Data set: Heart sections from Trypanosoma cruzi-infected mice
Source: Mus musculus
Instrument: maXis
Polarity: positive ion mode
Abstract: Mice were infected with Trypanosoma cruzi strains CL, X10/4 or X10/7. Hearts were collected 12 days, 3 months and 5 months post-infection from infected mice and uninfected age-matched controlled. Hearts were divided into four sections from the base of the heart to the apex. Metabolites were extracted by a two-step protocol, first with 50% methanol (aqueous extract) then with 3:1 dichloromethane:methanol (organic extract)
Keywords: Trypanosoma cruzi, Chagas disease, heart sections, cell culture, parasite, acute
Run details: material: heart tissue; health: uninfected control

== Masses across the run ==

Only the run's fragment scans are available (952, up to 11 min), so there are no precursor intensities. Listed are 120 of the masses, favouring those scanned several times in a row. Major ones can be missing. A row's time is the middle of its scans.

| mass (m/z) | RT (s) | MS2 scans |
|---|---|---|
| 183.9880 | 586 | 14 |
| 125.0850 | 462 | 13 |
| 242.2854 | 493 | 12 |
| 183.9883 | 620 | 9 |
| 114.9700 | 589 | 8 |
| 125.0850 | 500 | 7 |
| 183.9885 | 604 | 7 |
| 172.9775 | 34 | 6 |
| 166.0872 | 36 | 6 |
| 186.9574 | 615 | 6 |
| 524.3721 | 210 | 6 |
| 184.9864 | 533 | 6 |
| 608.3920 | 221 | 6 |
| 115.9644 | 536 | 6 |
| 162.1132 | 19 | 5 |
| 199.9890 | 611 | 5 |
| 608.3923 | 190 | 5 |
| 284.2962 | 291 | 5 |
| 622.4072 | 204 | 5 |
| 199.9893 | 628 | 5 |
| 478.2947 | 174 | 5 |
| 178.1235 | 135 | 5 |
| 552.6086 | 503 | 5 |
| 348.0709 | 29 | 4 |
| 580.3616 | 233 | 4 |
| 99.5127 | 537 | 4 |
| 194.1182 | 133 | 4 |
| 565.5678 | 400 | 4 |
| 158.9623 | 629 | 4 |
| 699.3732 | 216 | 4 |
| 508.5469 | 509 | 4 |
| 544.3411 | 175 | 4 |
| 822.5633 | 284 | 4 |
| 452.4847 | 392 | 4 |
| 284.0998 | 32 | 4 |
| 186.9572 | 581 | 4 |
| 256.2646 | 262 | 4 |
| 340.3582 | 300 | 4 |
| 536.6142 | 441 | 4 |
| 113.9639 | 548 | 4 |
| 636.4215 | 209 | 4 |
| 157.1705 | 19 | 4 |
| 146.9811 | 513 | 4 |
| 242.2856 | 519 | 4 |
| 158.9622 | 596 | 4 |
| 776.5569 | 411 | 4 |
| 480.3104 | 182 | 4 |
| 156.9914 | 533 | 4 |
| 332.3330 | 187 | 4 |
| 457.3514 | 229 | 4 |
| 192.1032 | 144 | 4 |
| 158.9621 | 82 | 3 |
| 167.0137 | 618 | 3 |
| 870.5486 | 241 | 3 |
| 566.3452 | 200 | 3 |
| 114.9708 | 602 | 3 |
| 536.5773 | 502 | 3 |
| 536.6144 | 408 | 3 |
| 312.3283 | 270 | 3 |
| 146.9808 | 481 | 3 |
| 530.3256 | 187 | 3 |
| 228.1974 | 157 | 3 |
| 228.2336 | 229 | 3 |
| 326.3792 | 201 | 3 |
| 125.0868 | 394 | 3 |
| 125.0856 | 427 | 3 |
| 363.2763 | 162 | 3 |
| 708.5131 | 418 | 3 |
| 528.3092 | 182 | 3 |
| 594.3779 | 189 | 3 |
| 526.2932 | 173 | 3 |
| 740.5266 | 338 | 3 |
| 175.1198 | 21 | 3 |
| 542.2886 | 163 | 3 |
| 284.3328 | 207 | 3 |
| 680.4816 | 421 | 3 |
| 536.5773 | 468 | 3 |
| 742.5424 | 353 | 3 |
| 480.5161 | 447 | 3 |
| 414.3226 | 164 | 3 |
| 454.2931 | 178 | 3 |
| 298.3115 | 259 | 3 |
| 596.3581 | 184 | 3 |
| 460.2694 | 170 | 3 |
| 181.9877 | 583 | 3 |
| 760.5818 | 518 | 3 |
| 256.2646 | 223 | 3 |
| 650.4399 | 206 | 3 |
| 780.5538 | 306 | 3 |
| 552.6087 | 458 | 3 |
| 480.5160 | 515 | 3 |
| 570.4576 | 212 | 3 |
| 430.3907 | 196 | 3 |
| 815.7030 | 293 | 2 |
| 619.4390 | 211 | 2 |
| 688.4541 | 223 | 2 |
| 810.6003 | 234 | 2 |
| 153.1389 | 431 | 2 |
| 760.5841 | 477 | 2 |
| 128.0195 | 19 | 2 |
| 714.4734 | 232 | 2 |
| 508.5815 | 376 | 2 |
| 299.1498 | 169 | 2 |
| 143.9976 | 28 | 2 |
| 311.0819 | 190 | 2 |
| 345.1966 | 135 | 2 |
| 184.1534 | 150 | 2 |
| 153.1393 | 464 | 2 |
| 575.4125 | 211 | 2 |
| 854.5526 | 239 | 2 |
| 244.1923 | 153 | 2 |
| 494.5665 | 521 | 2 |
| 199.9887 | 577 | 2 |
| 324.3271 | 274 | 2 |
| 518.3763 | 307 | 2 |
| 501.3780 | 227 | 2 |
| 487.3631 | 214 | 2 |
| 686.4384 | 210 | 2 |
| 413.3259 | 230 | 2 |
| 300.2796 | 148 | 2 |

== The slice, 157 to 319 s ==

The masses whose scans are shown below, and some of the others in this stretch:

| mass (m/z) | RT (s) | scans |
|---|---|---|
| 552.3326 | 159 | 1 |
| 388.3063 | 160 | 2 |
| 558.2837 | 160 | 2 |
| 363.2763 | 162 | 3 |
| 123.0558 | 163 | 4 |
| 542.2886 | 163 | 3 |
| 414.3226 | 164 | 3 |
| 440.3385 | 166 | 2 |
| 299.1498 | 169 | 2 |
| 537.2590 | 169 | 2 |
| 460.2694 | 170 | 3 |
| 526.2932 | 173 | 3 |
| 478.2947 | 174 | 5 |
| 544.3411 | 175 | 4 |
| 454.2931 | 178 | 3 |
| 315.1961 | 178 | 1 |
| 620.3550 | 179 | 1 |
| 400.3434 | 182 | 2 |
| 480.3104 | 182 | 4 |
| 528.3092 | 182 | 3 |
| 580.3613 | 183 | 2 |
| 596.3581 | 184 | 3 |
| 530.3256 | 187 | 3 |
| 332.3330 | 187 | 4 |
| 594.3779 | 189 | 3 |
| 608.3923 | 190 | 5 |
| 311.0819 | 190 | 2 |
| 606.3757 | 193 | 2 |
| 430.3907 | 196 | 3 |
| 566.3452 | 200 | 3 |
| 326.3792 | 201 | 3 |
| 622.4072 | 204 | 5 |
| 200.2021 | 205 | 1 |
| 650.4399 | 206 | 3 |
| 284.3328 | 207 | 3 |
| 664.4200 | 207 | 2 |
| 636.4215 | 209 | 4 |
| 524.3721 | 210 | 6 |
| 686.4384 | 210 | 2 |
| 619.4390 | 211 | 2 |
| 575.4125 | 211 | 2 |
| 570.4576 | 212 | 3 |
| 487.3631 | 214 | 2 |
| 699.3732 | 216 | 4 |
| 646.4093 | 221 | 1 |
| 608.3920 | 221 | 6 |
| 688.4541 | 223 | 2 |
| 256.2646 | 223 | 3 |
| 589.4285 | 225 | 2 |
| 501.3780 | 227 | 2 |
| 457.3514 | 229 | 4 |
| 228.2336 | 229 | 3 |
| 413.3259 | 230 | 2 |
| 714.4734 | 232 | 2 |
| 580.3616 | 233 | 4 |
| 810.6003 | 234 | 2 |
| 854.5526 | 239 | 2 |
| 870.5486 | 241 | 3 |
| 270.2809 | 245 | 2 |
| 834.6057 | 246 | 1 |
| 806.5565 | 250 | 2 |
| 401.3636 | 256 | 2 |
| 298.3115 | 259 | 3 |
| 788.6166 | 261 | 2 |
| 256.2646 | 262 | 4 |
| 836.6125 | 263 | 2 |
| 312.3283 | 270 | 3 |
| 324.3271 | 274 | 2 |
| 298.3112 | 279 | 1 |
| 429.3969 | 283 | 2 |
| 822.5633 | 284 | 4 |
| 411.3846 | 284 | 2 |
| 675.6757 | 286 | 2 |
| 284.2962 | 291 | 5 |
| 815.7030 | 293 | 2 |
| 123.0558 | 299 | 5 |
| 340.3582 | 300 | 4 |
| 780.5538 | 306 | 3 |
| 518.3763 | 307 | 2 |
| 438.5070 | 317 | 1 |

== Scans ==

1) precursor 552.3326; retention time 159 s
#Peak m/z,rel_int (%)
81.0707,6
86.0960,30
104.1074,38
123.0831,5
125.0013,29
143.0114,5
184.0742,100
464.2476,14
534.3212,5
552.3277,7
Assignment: A weak lead: PC 18:1;O, C26H50NO9P, [M+H]+.
Peak assignments:
81.0707 C6H9+
86.0960 C5H12N+
104.1074 C5H14NO+
143.0114 C2H8O5P+
534.3212 C26H49NO8P+
552.3277 precursor

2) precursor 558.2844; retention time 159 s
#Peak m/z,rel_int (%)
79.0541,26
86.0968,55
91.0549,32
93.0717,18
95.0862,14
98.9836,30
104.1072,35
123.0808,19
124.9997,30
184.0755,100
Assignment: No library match. No confident formula. Fragments with one fitting formula: 104.1072 C5H14NO+, 95.0862 C7H11+, 91.0549 C7H7+, 86.0968 C5H12N+, 79.0541 C6H7+. Commonly read as 104.1072 (choline), 91.0549 (benzyl or tropylium), though other structures fit.

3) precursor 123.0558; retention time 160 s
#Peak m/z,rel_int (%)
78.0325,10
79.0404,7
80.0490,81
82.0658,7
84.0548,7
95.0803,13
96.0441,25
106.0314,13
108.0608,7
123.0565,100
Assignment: [M+H]+ of C6H6N2O, probably Nicotinamide, NC(=O)c1cccnc1. Likely class: Pyridines and derivatives. A better scan would help confirm this.
Structure candidates for C6H6N2O [M+H]+, most likely first:
Nicotinamide, NC(=O)c1cccnc1, p=0.83
none of these, p=0.17
Peak assignments:
78.0325 C5H4N+
80.0490 C5H6N+
96.0441 C5H6NO+
123.0565 precursor

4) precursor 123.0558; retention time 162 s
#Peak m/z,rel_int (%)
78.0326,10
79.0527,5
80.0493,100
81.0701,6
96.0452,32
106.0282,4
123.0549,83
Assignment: [M+H]+ of C6H6N2O, probably Nicotinamide, NC(=O)c1cccnc1. Likely class: Pyridines and derivatives.
Structure candidates for C6H6N2O [M+H]+, most likely first:
Nicotinamide, NC(=O)c1cccnc1, p=0.89
none of these, p=0.11
Peak assignments:
78.0326 C5H4N+
80.0493 C5H6N+
96.0452 C5H6NO+
123.0549 precursor

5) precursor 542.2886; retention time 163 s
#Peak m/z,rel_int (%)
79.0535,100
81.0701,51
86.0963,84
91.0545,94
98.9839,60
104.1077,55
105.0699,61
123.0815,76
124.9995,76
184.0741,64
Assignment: A weak lead: PE 22:5, C27H44NO8P, [M+H]+.
Peak assignments:
79.0535 C6H7+
81.0701 C6H9+
86.0963 C5H12N+
91.0545 C7H7+
98.9839 H4O4P+
104.1077 C5H14NO+
105.0699 C8H9+
123.0815 C8H11O+

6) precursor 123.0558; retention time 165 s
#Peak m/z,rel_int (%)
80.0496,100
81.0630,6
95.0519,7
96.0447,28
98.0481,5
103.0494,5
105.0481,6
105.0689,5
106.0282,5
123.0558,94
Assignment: [M+H]+ of C6H6N2O, probably Nicotinamide, NC(=O)c1cccnc1. Likely class: Pyridines and derivatives.
Structure candidates for C6H6N2O [M+H]+, most likely first:
Nicotinamide, NC(=O)c1cccnc1, p=0.87
none of these, p=0.13
Peak assignments:
80.0496 C5H6N+
96.0447 C5H6NO+
106.0282 C6H4NO+
123.0558 precursor

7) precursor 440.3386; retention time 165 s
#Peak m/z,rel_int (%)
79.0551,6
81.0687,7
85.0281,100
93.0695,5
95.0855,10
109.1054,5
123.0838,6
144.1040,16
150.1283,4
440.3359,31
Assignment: Composition C25H46NO5+; not identified further. A better scan would help confirm this.
Peak assignments:
79.0551 C6H7+
81.0687 C6H9+
85.0281 C4H5O2+
93.0695 C7H9+
95.0855 C7H11+
150.1283 C10H16N+
440.3359 precursor

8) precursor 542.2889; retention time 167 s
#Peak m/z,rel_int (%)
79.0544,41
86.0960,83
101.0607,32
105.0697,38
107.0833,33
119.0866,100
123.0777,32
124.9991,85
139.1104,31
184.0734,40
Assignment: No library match. No confident formula. Fragments with one fitting formula: 119.0866 C9H11+, 105.0697 C8H9+, 101.0607 C5H9O2+, 86.0960 C5H12N+, 79.0544 C6H7+.

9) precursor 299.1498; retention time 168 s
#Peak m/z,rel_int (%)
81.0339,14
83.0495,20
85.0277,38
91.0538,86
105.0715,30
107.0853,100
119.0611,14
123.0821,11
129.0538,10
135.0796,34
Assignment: Tentative composition C15H23O6+. A better scan would help confirm this.
Peak assignments:
81.0339 C5H5O+
83.0495 C5H7O+
85.0277 C4H5O2+
91.0538 C7H7+
107.0853 C8H11+
129.0538 C6H9O3+
135.0796 C9H11O+

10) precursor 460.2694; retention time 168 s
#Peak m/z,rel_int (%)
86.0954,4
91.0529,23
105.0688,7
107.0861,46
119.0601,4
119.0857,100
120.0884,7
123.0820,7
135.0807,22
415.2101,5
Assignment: Composition C26H38NO6+; not identified further. A better scan would help confirm this.
Peak assignments:
86.0954 C5H12N+
91.0529 C7H7+
105.0688 C8H9+
107.0861 C8H11+
119.0857 C9H11+
135.0807 C9H11O+
415.2101 C24H31O6+

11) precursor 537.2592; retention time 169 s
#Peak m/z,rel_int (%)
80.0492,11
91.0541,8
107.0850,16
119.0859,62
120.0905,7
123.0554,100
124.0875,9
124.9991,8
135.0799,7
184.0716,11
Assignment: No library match. Ranked ion formulas (unconfirmed): C30H37N2O7+, score 0.08. Fragments with one fitting formula: 119.0859 C9H11+, 91.0541 C7H7+, 80.0492 C5H6N+.

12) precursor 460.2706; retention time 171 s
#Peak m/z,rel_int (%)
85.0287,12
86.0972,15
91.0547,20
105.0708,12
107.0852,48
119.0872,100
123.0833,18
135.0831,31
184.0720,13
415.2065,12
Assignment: Tentative composition C26H38NO6+. Much of the strong signal is not assigned to this ion.

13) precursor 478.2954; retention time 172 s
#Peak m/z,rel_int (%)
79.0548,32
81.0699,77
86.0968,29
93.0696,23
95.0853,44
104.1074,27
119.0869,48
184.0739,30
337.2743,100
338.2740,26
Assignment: Tentative composition C23H45NO7P+.
Peak assignments:
79.0548 C6H7+
81.0699 C6H9+
86.0968 C5H12N+
93.0696 C7H9+
95.0853 C7H11+
104.1074 C5H14NO+
337.2743 C21H37O3+

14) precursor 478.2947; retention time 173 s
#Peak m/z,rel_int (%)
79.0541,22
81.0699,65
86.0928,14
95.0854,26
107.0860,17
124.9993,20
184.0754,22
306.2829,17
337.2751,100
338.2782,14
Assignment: Tentative composition C23H45NO7P+. Likely class: Glycerophospholipids.
Peak assignments:
79.0541 C6H7+
81.0699 C6H9+
95.0854 C7H11+
107.0860 C8H11+
337.2751 C21H37O3+

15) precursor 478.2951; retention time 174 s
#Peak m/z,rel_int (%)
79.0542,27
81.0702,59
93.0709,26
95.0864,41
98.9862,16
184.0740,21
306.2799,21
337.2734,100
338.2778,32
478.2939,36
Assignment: Tentative composition C23H45NO7P+. Likely class: Glycerophospholipids.
Peak assignments:
79.0542 C6H7+
81.0702 C6H9+
93.0709 C7H9+
95.0864 C7H11+
306.2799 C20H36NO+
337.2734 C21H37O3+
478.2939 precursor

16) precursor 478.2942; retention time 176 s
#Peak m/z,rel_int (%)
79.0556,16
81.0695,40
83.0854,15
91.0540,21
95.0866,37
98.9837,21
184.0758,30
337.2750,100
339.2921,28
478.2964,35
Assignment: Tentative composition C23H45NO7P+. Likely class: Glycerophospholipids.
Peak assignments:
81.0695 C6H9+
83.0854 C6H11+
91.0540 C7H7+
95.0866 C7H11+
98.9837 H4O4P+
337.2750 C21H37O3+
339.2921 C21H39O3+
478.2964 precursor

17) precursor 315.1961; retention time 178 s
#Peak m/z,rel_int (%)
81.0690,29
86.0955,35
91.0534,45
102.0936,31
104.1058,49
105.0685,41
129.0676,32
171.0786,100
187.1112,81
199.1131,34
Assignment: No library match. No confident formula. Fragments with one fitting formula: 104.1058 C5H14NO+, 86.0955 C5H12N+. Commonly read as 104.1058 (choline), though other structures fit.

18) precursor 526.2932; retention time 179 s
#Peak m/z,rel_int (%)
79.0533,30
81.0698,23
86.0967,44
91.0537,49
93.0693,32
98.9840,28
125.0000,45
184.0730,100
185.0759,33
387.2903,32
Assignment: Tentative composition C27H45NO7P+.
Peak assignments:
79.0533 C6H7+
81.0698 C6H9+
86.0967 C5H12N+
91.0537 C7H7+
93.0693 C7H9+
98.9840 H4O4P+
387.2903 C25H39O3+

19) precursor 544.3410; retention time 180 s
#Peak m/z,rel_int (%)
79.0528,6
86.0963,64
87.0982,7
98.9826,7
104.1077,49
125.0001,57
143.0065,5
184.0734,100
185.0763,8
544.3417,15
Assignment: A weak lead: LPC 20:4, C28H50NO7P, [M+H]+.
Peak assignments:
86.0963 C5H12N+
104.1077 C5H14NO+
544.3417 precursor

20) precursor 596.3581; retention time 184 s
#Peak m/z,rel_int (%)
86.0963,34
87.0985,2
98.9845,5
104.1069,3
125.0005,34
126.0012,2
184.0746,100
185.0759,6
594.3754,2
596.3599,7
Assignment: Probably PC 20:1;O2, C28H54NO10P, as [M+H]+.
Peak assignments:
86.0963 C5H12N+
98.9845 H4O4P+
596.3599 precursor

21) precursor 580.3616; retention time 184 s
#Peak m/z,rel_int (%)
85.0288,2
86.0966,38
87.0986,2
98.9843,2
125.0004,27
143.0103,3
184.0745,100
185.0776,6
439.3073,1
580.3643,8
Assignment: Ion C28H55NO9P+, likely [M+H]+ of C28H54NO9P; structure open. Likely class: Glycerophospholipids.
Peak assignments:
86.0966 C5H12N+
580.3643 precursor

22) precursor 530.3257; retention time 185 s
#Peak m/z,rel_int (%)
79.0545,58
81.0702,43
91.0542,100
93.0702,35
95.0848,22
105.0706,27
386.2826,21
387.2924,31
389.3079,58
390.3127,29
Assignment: Composition C27H49NO7P+; not identified further. A better scan would help confirm this.
Peak assignments:
79.0545 C6H7+
81.0702 C6H9+
91.0542 C7H7+
93.0702 C7H9+
95.0848 C7H11+
105.0706 C8H9+
386.2826 C21H41NO3P+
387.2924 C25H39O3+
389.3079 C25H41O3+
390.3127 C21H45NO3P+

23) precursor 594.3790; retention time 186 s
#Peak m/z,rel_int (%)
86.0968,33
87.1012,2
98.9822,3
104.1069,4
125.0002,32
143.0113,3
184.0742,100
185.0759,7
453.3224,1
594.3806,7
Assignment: Probably PC 21:1;O, C29H57NO9P, as [M]+.
Peak assignments:
86.0968 C5H12N+
104.1069 C5H14NO+
594.3806 precursor

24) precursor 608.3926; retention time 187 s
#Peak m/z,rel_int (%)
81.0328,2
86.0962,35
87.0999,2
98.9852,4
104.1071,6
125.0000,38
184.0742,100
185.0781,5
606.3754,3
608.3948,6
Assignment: A weak lead: PC 22:1;O, C30H58NO9P, [M+H]+.
Peak assignments:
86.0962 C5H12N+
98.9852 H4O4P+
104.1071 C5H14NO+
608.3948 precursor

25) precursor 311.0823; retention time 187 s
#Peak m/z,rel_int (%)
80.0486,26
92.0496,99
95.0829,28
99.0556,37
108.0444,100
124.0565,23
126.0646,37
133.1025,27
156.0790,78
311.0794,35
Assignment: [M+H]+ of C12H14N4O4S; best candidate, uncertain: Sulfadimethoxine, COc1cc(NS(=O)(=O)c2ccc(N)cc2)nc(OC)n1. Likely class: Benzene and substituted derivatives.
Structure candidates for C12H14N4O4S [M+H]+, most likely first:
Sulfadimethoxine, COc1cc(NS(=O)(=O)c2ccc(N)cc2)nc(OC)n1, p=0.58
Sulfadoxine, COc1ncnc(NS(=O)(=O)c2ccc(N)cc2)c1OC, p=0.10
none of these, p=0.32
Peak assignments:
80.0486 C5H6N+
92.0496 C6H6N+
99.0556 C4H7N2O+
108.0444 C6H6NO+
133.1025 C10H13+
311.0794 precursor

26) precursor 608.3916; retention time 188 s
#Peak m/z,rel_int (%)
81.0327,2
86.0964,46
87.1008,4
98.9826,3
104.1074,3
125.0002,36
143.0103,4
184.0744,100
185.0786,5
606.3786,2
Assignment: A weak lead: PC 22:1;O, C30H58NO9P, [M+H]+.
Peak assignments:
86.0964 C5H12N+

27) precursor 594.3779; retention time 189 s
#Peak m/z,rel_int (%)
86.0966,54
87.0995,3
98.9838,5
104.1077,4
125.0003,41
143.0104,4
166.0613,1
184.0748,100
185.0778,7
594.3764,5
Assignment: Probably PC 21:1;O, C29H57NO9P, as [M]+.
Peak assignments:
86.0966 C5H12N+
98.9838 H4O4P+
594.3764 precursor

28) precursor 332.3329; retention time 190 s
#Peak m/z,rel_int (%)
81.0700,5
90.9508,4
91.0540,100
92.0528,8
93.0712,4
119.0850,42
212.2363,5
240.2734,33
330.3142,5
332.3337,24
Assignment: [M]+ of C23H42N; probably Benzyl-dimethyl-tetradecylammonium, CCCCCCCCCCCCCC[N+](C)(C)Cc1ccccc1 or a near isomer. Likely class: Benzene and substituted derivatives. A better scan would help confirm this.
Structure candidates for C23H42N [M]+, most likely first:
Benzyl-dimethyl-tetradecylammonium, CCCCCCCCCCCCCC[N+](C)(C)Cc1ccccc1, p=0.27
none of these, p=0.73
Peak assignments:
81.0700 C6H9+
91.0540 C7H7+
119.0850 C9H11+
212.2363 C14H30N+
332.3337 precursor

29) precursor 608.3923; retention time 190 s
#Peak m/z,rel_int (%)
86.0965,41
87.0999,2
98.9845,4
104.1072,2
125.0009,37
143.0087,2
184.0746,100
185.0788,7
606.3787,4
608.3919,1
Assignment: A weak lead: PC 22:1;O, C30H58NO9P, [M+H]+.
Peak assignments:
86.0965 C5H12N+
98.9845 H4O4P+
608.3919 precursor

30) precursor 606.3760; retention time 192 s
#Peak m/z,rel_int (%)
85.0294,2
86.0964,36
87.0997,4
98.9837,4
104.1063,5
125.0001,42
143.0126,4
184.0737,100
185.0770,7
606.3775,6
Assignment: A weak lead: PC 22:2;O, C30H56NO9P, [M+H]+.
Peak assignments:
86.0964 C5H12N+
104.1063 C5H14NO+
606.3775 precursor

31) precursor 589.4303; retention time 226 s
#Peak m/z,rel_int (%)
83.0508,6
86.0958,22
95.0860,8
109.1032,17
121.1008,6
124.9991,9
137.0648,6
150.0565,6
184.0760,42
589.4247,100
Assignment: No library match. No confident formula. Fragments with one fitting formula: 121.1008 C9H13+, 95.0860 C7H11+, 86.0958 C5H12N+.

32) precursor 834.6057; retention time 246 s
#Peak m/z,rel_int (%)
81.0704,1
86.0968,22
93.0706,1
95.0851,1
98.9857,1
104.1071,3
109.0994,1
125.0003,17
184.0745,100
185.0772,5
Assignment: Probably PC 40:6, C48H84NO8P, as [M+H]+. A better scan would help confirm this.
Peak assignments:
86.0968 C5H12N+

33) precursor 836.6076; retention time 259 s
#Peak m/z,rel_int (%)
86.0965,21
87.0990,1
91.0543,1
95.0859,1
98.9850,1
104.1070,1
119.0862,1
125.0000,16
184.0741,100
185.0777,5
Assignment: Probably PC 40:6, C48H84NO8P, as [M+H]+. What was isolated is the M+2 isotope of that ion.

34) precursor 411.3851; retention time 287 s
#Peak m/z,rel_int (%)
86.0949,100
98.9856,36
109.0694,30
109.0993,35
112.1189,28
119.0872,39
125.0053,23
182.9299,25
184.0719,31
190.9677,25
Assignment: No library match. No confident formula.

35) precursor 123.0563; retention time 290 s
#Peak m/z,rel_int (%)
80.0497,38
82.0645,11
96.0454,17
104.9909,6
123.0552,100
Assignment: [M+H]+ of C6H6N2O; best candidate, uncertain: Nicotinamide, NC(=O)c1cccnc1. A better scan would help confirm this.
Structure candidates for C6H6N2O [M+H]+, most likely first:
Nicotinamide, NC(=O)c1cccnc1, p=0.55
Isonicotinamide, NC(=O)c1ccncc1, p=0.08
none of these, p=0.37
Peak assignments:
80.0497 C5H6N+
96.0454 C5H6NO+
123.0552 precursor

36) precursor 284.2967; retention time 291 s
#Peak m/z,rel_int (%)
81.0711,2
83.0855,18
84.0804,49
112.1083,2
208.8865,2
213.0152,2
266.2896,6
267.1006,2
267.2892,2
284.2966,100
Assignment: Ion C18H38NO+, likely [M+H]+ of C18H37NO; structure open.
Peak assignments:
81.0711 C6H9+
83.0855 C6H11+
84.0804 C5H10N+
284.2966 precursor

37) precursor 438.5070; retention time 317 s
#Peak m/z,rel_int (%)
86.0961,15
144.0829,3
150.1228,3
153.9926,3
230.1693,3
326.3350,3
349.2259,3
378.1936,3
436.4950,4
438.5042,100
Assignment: Tentative composition C30H64N+. A better scan would help confirm this.

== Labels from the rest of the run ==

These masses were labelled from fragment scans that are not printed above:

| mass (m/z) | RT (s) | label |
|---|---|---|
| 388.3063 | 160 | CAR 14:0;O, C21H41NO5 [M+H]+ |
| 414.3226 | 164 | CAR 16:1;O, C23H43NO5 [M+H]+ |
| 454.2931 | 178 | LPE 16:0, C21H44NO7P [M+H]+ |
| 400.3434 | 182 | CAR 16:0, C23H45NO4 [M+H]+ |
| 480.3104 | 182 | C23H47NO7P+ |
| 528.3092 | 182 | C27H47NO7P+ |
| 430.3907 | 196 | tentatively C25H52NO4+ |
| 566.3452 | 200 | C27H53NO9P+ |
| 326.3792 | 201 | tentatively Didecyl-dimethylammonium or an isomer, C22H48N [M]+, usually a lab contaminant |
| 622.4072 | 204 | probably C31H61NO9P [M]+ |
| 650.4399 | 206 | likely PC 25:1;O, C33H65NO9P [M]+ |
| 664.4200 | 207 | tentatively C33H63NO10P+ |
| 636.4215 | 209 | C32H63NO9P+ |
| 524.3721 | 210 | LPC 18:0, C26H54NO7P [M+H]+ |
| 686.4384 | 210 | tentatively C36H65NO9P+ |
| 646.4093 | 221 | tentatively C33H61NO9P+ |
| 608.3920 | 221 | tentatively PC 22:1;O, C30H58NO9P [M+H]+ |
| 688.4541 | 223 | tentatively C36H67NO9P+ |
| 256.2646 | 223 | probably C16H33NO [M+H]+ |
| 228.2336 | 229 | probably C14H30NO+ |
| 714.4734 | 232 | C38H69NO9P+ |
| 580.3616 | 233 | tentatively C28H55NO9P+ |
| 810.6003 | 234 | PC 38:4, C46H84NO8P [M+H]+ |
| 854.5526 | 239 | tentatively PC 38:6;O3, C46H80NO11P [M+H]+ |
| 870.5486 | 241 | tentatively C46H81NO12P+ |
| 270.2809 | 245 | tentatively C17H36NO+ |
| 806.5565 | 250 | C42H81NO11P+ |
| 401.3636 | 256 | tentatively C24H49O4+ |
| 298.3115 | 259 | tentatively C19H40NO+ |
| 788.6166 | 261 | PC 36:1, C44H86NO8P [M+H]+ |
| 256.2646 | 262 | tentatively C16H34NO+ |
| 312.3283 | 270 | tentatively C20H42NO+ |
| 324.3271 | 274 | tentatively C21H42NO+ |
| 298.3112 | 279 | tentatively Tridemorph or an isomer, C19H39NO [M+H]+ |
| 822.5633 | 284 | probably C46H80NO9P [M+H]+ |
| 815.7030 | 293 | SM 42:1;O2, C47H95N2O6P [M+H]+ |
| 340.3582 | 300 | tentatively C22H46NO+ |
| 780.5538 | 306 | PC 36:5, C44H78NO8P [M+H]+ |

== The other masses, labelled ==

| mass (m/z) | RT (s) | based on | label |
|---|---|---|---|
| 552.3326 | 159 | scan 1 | tentatively PC 18:1;O, C26H50NO9P [M+H]+ |
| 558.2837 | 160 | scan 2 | unknown |
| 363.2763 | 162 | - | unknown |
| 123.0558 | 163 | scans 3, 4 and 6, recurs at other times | likely Nicotinamide, C6H6N2O [M+H]+ (perhaps background, or a peak's tail) |
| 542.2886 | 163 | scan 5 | tentatively PE 22:5, C27H44NO8P [M+H]+ |
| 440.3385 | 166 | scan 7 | probably C25H46NO5+ |
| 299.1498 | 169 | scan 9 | tentatively C15H23O6+ |
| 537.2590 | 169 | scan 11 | unknown |
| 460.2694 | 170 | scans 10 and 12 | probably C26H38NO6+ |
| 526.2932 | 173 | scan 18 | tentatively C27H45NO7P+ |
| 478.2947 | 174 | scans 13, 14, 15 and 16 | tentatively C23H45NO7P+ |
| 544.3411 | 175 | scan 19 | tentatively LPC 20:4, C28H50NO7P [M+H]+ |
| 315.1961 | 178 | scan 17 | unknown |
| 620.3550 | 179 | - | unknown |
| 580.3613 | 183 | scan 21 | probably C28H54NO9P [M+H]+ |
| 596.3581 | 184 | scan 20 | likely PC 20:1;O2, C28H54NO10P [M+H]+ |
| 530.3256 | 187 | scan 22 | probably C27H49NO7P+ |
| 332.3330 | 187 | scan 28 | likely Benzyl-dimethyl-tetradecylammonium or an isomer, C23H42N [M]+, usually a lab contaminant |
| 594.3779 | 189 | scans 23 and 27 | likely PC 21:1;O, C29H57NO9P [M]+ |
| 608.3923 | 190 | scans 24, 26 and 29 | tentatively PC 22:1;O, C30H58NO9P [M+H]+ |
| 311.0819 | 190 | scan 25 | tentatively Sulfadimethoxine, C12H14N4O4S [M+H]+, often an added standard |
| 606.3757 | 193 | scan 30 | tentatively PC 22:2;O, C30H56NO9P [M+H]+ |
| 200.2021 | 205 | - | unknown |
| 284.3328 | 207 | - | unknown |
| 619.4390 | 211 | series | probably an ethoxylated polymer, one of a series with steps of C2H4O |
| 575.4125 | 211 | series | probably an ethoxylated polymer, one of a series with steps of C2H4O |
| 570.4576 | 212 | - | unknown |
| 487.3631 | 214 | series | probably an ethoxylated polymer, one of a series with steps of C2H4O |
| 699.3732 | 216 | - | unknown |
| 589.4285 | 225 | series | probably an ethoxylated polymer, one of a series with steps of C2H4O |
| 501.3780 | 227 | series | probably an ethoxylated polymer, one of a series with steps of C2H4O |
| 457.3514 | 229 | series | probably an ethoxylated polymer, one of a series with steps of C2H4O |
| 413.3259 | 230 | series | probably an ethoxylated polymer, one of a series with steps of C2H4O |
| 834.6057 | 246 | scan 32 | likely PC 40:6, C48H84NO8P [M+H]+ |
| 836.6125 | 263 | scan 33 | perhaps an isotope peak of C48H85NO8P+ |
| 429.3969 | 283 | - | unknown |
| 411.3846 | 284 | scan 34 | unknown |
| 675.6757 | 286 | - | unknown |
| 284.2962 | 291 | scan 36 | probably C18H37NO [M+H]+ |
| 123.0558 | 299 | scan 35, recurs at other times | tentatively Nicotinamide, C6H6N2O [M+H]+ (perhaps background, or a peak's tail) |
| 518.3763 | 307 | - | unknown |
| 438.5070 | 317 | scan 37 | tentatively C30H64N+ |